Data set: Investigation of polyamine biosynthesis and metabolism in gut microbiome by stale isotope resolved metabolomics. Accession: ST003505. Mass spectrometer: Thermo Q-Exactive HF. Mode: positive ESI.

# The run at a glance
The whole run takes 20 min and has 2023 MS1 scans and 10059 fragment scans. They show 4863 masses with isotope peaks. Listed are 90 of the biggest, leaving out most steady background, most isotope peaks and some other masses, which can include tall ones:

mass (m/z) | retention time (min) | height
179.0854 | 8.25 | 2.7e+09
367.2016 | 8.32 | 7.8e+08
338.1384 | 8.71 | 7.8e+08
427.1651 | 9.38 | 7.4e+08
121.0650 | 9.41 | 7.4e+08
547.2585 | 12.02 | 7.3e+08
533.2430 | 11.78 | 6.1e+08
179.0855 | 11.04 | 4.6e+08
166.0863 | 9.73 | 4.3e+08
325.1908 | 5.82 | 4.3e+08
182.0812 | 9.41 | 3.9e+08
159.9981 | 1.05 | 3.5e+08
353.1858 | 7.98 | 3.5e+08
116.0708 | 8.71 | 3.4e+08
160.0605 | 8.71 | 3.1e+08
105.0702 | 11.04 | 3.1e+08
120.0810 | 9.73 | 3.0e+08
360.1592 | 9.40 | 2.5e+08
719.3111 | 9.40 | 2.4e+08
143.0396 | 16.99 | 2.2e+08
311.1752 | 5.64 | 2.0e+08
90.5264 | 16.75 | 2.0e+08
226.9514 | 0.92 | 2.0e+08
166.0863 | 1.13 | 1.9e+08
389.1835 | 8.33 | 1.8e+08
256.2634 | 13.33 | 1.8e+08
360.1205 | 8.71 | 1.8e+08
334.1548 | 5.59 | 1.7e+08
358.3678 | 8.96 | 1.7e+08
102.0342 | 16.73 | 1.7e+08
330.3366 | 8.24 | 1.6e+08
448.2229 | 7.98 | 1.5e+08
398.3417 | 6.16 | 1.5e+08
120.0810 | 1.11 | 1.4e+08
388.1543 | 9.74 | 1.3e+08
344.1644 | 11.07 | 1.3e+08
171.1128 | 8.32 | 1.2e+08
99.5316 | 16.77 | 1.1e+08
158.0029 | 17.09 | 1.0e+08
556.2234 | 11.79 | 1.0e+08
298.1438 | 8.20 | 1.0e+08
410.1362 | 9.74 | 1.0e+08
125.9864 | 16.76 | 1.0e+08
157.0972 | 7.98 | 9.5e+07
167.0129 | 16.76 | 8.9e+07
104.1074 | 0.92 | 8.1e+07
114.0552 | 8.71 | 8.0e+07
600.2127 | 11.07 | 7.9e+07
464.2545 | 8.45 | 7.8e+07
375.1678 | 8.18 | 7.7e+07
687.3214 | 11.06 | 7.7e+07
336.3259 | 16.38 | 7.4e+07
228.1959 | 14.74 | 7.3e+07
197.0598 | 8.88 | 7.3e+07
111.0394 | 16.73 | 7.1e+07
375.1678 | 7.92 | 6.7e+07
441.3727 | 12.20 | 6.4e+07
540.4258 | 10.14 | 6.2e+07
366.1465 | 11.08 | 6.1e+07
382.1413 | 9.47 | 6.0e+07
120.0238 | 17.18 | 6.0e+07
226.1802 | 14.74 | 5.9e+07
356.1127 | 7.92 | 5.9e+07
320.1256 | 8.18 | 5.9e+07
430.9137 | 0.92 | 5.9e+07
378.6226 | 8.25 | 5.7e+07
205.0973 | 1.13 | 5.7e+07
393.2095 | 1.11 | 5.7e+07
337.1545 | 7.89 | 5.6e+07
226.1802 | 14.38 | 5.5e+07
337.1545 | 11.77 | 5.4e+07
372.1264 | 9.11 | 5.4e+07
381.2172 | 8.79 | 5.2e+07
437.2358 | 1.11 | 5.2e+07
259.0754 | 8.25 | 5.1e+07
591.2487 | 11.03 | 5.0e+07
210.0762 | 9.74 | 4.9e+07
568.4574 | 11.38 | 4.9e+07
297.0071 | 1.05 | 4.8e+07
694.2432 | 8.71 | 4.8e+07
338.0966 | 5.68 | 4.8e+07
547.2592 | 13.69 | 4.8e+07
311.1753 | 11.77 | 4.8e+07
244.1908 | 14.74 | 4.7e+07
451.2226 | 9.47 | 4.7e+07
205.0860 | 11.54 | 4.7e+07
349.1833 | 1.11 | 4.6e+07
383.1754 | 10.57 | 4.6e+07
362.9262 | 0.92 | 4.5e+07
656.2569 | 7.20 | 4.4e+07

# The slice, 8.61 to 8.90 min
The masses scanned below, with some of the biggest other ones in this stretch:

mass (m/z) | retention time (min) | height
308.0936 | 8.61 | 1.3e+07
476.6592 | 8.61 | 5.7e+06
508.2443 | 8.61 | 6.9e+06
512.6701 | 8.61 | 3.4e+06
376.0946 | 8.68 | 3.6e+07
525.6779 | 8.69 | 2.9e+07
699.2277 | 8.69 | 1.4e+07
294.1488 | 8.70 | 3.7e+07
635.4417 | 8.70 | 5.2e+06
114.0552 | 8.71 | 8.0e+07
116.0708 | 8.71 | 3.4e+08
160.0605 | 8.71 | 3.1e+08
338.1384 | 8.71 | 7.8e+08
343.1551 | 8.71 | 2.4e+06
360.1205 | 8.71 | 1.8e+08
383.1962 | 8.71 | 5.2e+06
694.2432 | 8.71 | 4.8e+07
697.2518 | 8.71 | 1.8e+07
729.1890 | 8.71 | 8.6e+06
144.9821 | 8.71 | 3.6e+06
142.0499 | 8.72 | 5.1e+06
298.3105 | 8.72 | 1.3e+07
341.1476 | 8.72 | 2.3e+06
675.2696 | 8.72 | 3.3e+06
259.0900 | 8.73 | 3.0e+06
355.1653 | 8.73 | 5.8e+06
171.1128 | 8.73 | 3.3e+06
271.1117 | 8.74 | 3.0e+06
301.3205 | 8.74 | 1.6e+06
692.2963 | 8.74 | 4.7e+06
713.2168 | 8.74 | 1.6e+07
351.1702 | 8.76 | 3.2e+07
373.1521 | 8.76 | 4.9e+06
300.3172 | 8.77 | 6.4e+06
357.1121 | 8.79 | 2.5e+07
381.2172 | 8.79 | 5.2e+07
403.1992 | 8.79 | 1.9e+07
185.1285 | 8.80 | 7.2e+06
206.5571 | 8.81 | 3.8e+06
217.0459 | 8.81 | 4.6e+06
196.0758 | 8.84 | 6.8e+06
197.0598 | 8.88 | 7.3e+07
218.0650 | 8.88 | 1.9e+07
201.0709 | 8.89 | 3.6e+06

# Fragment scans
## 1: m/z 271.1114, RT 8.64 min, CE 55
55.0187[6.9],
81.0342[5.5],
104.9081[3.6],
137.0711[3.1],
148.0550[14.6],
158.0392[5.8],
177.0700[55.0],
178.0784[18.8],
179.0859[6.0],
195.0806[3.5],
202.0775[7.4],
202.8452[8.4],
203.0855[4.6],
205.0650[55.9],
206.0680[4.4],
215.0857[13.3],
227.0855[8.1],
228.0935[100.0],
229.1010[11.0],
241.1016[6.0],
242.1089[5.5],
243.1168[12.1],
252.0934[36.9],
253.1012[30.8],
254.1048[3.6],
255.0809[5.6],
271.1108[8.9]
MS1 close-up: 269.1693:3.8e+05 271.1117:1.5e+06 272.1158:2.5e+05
Ion formula probably C20H15O+.
Assigned peaks:
271.1108: C20H15O+ precursor
255.0809: C19H11O+ (CH4 lost)
253.1012: C20H13+ (H2O lost)
252.0934: C20H12+•
243.1168: C19H15+ (CO lost)
241.1016: C19H13+ (CH2O lost)
229.1010: C18H13+ (C2H2O lost)
228.0935: C18H12+•
227.0855: C18H11+ (C2H4O lost)
215.0857: C17H11+ (C3H4O lost)
205.0650: C15H9O+ (C5H6 lost)
203.0855: C16H11+ (C4H4O lost)
179.0859: C14H11+ (C6H4O lost)
178.0784: C14H10+•
177.0700: C14H9+ (C6H6O lost)
81.0342: C5H5O+
55.0187: C3H3O+

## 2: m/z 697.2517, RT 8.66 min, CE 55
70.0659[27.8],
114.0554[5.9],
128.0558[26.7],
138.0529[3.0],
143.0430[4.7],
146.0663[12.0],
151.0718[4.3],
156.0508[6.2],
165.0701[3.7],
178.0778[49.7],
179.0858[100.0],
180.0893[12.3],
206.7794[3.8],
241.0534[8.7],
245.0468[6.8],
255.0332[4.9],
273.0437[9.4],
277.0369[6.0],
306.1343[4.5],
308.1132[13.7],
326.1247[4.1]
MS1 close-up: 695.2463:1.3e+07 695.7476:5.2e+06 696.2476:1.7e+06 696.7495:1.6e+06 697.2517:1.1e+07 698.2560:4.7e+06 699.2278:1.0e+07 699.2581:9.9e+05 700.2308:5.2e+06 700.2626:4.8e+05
Ion formula probably C40H38N2NaO8+.
Assigned peaks:
326.1247: C15H20NO7+
308.1132: C15H18NO6+
306.1343: C16H20NO5+
179.0858: C14H11+
178.0778: C14H10+•
156.0508: C3H10NO6+
151.0718: C4H11N2O4+
143.0430: C3H8N2NaO3+
114.0554: C5H8NO2+
70.0659: C4H8N+

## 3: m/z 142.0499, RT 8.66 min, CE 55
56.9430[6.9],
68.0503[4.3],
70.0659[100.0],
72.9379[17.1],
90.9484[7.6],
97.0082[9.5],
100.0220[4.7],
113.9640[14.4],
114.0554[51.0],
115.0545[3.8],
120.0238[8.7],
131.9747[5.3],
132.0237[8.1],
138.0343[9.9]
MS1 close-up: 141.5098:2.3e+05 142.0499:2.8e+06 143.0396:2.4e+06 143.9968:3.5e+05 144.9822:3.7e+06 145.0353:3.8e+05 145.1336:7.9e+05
The ion is C6H8NO3+.
Chance of each structure:
pyrrolidine-1,2-dicarboxylic acid, O=C(O)C1CCCN1C(=O)O as [M+H-H2O]+ (19%)
5,6,7,7a-tetrahydropyrrolo[1,2-c][1,3]oxazole-1,3-dione, O=C1OC(=O)N2CCCC12 as [M+H]+ (5%)
something else (76%)
Assigned peaks:
114.0554: C5H8NO2+ (CO lost)
70.0659: C4H8N+ (C2O3 lost)
68.0503: C4H6N+ (C2H2O3 lost)

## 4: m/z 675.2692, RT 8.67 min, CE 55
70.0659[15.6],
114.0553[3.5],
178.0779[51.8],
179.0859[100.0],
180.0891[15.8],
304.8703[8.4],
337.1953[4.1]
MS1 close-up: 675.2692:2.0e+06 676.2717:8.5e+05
Comes out with scan 2, and together they fit one molecule, C40H38N2O8, as [M+Na]+ there and [M+H]+ here. Going by this scan only: Formula only (level 4): C31H37F3N8O4S, [M+H]+.
Assigned peaks:
178.0779: C9H9FN3+
70.0659: C4H8N+

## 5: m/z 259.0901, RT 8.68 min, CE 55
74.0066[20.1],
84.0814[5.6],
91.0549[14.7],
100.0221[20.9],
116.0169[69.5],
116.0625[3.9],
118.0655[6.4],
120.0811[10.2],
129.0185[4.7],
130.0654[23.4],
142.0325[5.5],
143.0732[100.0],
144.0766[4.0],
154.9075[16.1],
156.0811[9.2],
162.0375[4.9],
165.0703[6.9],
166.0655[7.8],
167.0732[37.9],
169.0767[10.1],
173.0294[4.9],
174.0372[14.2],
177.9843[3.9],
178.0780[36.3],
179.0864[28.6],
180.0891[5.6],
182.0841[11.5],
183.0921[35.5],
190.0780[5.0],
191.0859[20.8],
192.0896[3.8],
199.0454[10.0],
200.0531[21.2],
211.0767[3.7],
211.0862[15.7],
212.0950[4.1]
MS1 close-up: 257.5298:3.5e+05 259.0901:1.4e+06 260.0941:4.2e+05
Ranked ion formulas (unconfirmed): C14H15N2OS+ 0.90. The first would be C14H14N2OS as [M+H]+. Assuming C14H15N2OS+: fragment formulas: 200.0531 C12H10NS+, 183.0921 C12H11N2+, 179.0864 C14H11+, 174.0372 C10H8NS+, 166.0655 C12H8N+, 165.0703 C13H9+, 162.0375 C9H8NS+, 156.0811 C11H10N+, 142.0325 C6H8NOS+, 130.0654 C9H8N+, 120.0811 C8H10N+, 118.0655 C8H8N+, 116.0169 C4H6NOS+, 100.0221 C4H6NS+, 91.0549 C7H7+, 84.0814 C5H10N+, 74.0066 C2H4NS+.

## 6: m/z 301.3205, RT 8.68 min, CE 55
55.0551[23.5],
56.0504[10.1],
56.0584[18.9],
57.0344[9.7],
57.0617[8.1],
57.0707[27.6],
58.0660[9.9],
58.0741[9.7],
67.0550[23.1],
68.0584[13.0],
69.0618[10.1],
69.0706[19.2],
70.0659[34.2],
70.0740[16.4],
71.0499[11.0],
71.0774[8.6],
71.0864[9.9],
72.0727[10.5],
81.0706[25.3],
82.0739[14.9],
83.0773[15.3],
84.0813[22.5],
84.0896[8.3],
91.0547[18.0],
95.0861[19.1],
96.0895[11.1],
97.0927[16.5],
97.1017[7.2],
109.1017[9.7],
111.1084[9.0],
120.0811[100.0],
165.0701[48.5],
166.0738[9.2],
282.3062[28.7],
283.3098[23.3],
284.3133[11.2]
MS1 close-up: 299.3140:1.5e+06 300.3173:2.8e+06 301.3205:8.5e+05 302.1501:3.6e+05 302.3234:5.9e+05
Losses from the precursor: H2O to 283.3098. By mass alone: 97.1017 C7H13+, 95.0861 C7H11+, 91.0547 C7H7+, 84.0813 C5H10N+, 81.0706 C6H9+, 69.0706 C5H9+. Commonly read as 91.0547 (benzyl or tropylium), 84.0813 (lysine or pipecolate immonium), though other structures fit.

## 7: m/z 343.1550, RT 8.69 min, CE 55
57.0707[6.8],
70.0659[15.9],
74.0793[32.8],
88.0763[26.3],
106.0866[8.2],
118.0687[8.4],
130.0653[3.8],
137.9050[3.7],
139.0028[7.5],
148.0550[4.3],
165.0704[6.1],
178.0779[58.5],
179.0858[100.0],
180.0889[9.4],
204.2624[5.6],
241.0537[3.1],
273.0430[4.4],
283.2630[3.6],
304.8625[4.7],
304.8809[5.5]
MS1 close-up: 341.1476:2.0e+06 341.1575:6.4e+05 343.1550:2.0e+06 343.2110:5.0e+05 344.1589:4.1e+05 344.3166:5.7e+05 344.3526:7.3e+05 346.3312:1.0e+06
By mass alone: 106.0866 C4H12NO2+, 88.0763 C4H10NO+.

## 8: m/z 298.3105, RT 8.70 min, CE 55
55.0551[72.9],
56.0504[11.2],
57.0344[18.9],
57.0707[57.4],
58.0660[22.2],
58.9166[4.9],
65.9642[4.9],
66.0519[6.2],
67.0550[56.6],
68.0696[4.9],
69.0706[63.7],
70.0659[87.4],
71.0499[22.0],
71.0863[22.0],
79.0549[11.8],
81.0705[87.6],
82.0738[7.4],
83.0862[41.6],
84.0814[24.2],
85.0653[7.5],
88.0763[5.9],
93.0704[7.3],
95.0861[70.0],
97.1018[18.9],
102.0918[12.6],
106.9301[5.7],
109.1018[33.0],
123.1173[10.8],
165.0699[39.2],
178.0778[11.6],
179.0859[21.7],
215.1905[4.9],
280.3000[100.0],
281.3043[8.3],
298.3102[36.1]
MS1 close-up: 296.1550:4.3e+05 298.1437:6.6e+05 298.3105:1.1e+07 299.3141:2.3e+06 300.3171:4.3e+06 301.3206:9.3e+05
Ion C19H40NO+, likely [M+H]+ of C19H39NO; structure open.
Assigned peaks:
298.3102: C19H40NO+ precursor
280.3000: C19H38N+ (H2O lost)
123.1173: C9H15+
109.1018: C8H13+
102.0918: C5H12NO+
97.1018: C7H13+
95.0861: C7H11+
93.0704: C7H9+
88.0763: C4H10NO+
85.0653: C5H9O+
84.0814: C5H10N+
83.0862: C6H11+
81.0705: C6H9+
79.0549: C6H7+
71.0863: C5H11+
71.0499: C4H7O+
70.0659: C4H8N+
69.0706: C5H9+
67.0550: C5H7+
58.0660: C3H8N+
57.0707: C4H9+
57.0344: C3H5O+
56.0504: C3H6N+
55.0551: C4H7+

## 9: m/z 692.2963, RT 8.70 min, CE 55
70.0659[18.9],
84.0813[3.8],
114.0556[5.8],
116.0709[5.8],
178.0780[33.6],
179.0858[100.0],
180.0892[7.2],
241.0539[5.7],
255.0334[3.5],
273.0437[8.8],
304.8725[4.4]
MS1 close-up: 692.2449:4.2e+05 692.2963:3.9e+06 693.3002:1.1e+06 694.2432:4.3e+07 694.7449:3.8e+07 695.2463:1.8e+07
Appears at about the same time as scan 4, and together they fit one molecule, C31H37F3N8O4S, as [M+H]+ there and [M+NH4]+ here. From this scan alone: Ion C40H42N3O8+, likely [2M+NH4]+ of C20H19NO4; structure open. Another ion of the same compound would help confirm this.
Assigned peaks:
179.0858: C14H11+
178.0780: C14H10+•
116.0709: C5H10NO2+
114.0556: C5H8NO2+
70.0659: C4H8N+

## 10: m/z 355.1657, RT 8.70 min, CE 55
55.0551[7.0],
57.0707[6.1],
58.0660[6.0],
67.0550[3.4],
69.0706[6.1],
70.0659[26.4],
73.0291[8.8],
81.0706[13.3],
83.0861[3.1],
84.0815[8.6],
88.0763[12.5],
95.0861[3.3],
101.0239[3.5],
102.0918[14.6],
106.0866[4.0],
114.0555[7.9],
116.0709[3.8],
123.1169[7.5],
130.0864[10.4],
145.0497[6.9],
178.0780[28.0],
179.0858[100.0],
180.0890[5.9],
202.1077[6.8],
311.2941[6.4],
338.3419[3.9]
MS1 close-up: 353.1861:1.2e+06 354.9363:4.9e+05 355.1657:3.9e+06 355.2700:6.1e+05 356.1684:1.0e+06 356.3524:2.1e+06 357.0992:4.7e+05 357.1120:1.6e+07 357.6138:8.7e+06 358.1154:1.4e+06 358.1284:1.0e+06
Ion C20H23N2O4+, likely [M+H]+ of C20H22N2O4; structure open.
Chance of each structure for C20H19NO4 [M+NH4]+:
Fmoc-Pro-OH, O=C(O)C1CCCN1C(=O)OCC1c2ccccc2-c2ccccc21 (12%)
something else (88%)
Assigned peaks:
202.1077: C9H16NO4+
179.0858: C14H11+
178.0780: C14H10+•
145.0497: C6H9O4+
130.0864: C6H12NO2+
123.1169: C9H15+
114.0555: C5H8NO2+
106.0866: C4H12NO2+
102.0918: C5H12NO+
88.0763: C4H10NO+
84.0815: C5H10N+
81.0706: C6H9+
73.0291: C3H5O2+
70.0659: C4H8N+
69.0706: C5H9+
58.0660: C3H8N+
57.0707: C4H9+
55.0551: C4H7+

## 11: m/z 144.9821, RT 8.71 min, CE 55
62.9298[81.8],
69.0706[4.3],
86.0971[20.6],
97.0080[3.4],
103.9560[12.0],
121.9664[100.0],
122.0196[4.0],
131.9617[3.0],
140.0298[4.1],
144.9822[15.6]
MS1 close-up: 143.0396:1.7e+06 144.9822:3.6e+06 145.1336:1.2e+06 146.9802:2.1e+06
Likely inorganic or metal-containing ion.

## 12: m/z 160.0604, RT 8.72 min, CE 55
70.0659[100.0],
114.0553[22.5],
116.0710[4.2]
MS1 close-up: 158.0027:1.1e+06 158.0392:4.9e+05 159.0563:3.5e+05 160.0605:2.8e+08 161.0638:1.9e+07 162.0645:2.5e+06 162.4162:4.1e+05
Ion C6H10NO4+, likely [M+H]+ of C6H9NO4; structure open.
Chance of each structure for C6H9NO4 [M+H]+:
pyrrolidine-1,2-dicarboxylic acid, O=C(O)C1CCCN1C(=O)O (43%)
O=COC(=O)OC1CCCN1 (in silico) (3%)
something else (54%)
Assigned peaks:
116.0710: C5H10NO2+ (CO2 lost)
114.0553: C5H8NO2+ (CH2O2 lost)
70.0659: C4H8N+ (C2H2O4 lost)

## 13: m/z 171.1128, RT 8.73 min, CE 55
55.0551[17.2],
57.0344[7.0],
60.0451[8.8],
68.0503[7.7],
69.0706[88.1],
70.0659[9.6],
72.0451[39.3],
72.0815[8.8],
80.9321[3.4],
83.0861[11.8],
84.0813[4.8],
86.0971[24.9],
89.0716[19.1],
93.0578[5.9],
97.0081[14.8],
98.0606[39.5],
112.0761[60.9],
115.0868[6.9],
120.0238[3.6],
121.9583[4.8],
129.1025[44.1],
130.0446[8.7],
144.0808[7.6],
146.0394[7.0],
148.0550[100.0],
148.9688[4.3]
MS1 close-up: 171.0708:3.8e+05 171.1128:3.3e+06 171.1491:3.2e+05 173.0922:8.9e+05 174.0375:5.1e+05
Ion C8H15N2O2+, likely [M+H]+ of C8H14N2O2; structure open.
Assigned peaks:
129.1025: C6H13N2O+ (C2H2O lost)
115.0868: C5H11N2O+ (C3H4O lost)
112.0761: C6H10NO+ (C2H5NO lost)
98.0606: C5H8NO+ (C3H7NO lost)
89.0716: C3H9N2O+ (C5H6O lost)
86.0971: C5H12N+ (C3H3NO2 lost)
84.0813: C5H10N+ (C3H5NO2 lost)
83.0861: C6H11+ (C2H4N2O2 lost)
72.0815: C4H10N+ (C4H5NO2 lost)
72.0451: C3H6NO+ (C5H9NO lost)
70.0659: C4H8N+
69.0706: C5H9+
68.0503: C4H6N+
60.0451: C2H6NO+
57.0344: C3H5O+
55.0551: C4H7+

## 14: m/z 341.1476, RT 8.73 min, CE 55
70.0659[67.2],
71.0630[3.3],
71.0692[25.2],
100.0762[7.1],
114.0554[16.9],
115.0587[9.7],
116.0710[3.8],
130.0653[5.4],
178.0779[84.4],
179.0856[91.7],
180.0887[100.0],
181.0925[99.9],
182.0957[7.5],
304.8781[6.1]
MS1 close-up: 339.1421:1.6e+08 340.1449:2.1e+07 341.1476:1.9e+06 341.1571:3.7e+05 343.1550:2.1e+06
By mass alone: 130.0653 C9H8N+, 114.0554 C5H8NO2+, 100.0762 C5H10NO+.

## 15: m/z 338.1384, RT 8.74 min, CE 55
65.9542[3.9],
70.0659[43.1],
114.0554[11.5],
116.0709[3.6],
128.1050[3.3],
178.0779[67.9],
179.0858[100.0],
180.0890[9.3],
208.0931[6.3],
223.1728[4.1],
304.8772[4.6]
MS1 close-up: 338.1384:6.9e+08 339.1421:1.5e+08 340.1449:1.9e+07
The ion is C20H20NO4+.
Assigned peaks:
179.0858: C14H11+
178.0779: C14H10+•
114.0554: C5H8NO2+
70.0659: C4H8N+

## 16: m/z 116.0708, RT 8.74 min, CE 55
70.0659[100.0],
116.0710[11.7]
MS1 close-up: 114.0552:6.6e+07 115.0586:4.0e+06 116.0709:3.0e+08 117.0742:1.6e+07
The ion is C5H10NO2+. Likely class: Carboxylic acids and derivatives. Possibly formed in the source.
Assigned peaks:
116.0710: C5H10NO2+ precursor
70.0659: C4H8N+ (CH2O2 lost)

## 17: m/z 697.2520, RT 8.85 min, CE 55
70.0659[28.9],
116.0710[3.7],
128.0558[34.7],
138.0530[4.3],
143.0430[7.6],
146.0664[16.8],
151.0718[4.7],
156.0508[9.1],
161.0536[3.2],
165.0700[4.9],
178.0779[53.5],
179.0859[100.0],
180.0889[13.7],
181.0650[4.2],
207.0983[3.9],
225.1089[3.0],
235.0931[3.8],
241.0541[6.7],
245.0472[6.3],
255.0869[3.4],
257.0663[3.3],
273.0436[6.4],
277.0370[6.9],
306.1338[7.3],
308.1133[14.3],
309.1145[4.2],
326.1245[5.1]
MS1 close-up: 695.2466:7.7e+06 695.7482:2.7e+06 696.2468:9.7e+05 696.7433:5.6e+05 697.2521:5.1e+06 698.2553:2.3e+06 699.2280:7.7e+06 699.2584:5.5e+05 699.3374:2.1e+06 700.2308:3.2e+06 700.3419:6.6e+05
Comes out with scan 4, and together they fit one molecule, C31H37F3N8O4S, as [M+H]+ there and [M+Na]+ here. Going by this scan only: Ion formula probably C40H38N2NaO8+.
Assigned peaks:
326.1245: C15H20NO7+
308.1133: C15H18NO6+
306.1338: C16H20NO5+
181.0650: C13H9O+
179.0859: C14H11+
178.0779: C14H10+•
165.0700: C13H9+
156.0508: C3H10NO6+
151.0718: C4H11N2O4+
143.0430: C3H8N2NaO3+
138.0530: C5H9NNaO2+
70.0659: C4H8N+

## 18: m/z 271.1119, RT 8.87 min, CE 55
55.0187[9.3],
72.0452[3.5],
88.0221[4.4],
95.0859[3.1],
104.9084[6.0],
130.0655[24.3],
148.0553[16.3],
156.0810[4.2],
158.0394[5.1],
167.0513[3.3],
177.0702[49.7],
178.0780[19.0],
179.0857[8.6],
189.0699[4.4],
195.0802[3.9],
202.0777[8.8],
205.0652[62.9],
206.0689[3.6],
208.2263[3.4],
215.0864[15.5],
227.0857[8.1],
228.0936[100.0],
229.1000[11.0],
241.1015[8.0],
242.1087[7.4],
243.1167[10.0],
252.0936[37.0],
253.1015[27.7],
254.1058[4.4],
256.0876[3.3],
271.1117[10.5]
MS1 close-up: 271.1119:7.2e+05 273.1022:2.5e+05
Ion formula probably C20H15O+.
Assigned peaks:
271.1117: C20H15O+ precursor
253.1015: C20H13+ (H2O lost)
252.0936: C20H12+•
241.1015: C19H13+ (CH2O lost)
228.0936: C18H12+•
227.0857: C18H11+ (C2H4O lost)
215.0864: C17H11+ (C3H4O lost)
205.0652: C15H9O+ (C5H6 lost)
189.0699: C15H9+ (C5H6O lost)
179.0857: C14H11+ (C6H4O lost)
178.0780: C14H10+•
177.0702: C14H9+ (C6H6O lost)
55.0187: C3H3O+

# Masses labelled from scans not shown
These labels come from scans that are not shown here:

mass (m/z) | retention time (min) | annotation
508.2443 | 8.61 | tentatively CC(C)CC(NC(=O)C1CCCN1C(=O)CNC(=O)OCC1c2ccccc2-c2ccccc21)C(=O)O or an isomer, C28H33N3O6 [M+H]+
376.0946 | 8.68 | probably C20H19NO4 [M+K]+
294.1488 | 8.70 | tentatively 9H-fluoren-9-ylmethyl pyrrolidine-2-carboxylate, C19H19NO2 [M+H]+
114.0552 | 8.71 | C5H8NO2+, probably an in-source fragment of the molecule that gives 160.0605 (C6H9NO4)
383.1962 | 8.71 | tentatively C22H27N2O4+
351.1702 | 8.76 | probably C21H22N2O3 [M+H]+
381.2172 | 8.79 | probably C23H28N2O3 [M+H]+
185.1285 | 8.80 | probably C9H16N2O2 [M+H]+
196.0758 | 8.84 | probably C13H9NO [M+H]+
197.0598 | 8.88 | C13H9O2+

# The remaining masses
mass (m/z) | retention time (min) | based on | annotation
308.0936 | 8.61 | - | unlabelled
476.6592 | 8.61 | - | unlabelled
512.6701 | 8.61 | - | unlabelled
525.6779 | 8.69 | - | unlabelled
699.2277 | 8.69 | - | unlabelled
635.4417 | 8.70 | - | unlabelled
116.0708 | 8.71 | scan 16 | C5H10NO2+
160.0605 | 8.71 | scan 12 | probably C6H9NO4 [M+H]+
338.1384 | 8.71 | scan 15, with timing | probably [M+H]+ of the molecule that gives 376.0946 (C20H19NO4)
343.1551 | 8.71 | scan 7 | unlabelled
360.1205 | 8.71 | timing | probably [M+Na]+ of the molecule that gives 376.0946 (C20H19NO4)
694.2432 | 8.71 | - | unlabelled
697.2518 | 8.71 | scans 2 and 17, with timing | tentatively C40H38N2NaO8+, though it may just be [M+Na]+ of the molecule that gives 675.2696 (C31H37F3N8O4S)
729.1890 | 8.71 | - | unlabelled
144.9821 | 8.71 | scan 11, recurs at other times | probably an inorganic or metal-containing ion (perhaps background, or a peak's tail)
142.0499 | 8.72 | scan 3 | C6H8NO3+
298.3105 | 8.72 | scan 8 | probably C19H39NO [M+H]+
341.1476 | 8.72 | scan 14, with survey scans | probably an isotope peak of 338.1384
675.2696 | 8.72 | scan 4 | probably C31H37F3N8O4S [M+H]+
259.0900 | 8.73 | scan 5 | unlabelled
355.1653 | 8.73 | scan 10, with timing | probably [M+NH4]+ of the molecule that gives 376.0946 (C20H19NO4)
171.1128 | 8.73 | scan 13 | probably C8H14N2O2 [M+H]+
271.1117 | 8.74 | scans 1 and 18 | tentatively C20H15O+
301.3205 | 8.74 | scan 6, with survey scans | probably an isotope peak of 300.3172
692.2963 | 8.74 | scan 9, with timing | probably C20H19NO4 [2M+NH4]+, though it may just be [M+NH4]+ of the molecule that gives 675.2696 (C31H37F3N8O4S)
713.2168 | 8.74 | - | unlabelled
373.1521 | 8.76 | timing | probably [M+Na]+ of the molecule that gives 351.1702 (C21H22N2O3)
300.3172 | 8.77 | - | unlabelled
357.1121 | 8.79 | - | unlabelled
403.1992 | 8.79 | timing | probably [M+Na]+ of the molecule that gives 381.2172 (C23H28N2O3)
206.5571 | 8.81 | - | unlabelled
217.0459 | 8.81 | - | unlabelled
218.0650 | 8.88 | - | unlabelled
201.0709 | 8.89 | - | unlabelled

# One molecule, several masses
- At 8.68 min, 4 masses probably come from one molecule, C20H19NO4: 376.0946 [M+K]+, 338.1384 [M+H]+, 360.1205 [M+Na]+ and 355.1653 [M+NH4]+.
- At 8.71 min, 2 masses probably come from one molecule, C6H9NO4: 160.0605 [M+H]+ and 114.0552 fragment.
- At 8.76 min, 2 masses probably come from one molecule, C21H22N2O3: 351.1702 [M+H]+ and 373.1521 [M+Na]+.
- At 8.79 min, 2 masses probably come from one molecule, C23H28N2O3: 381.2172 [M+H]+ and 403.1992 [M+Na]+.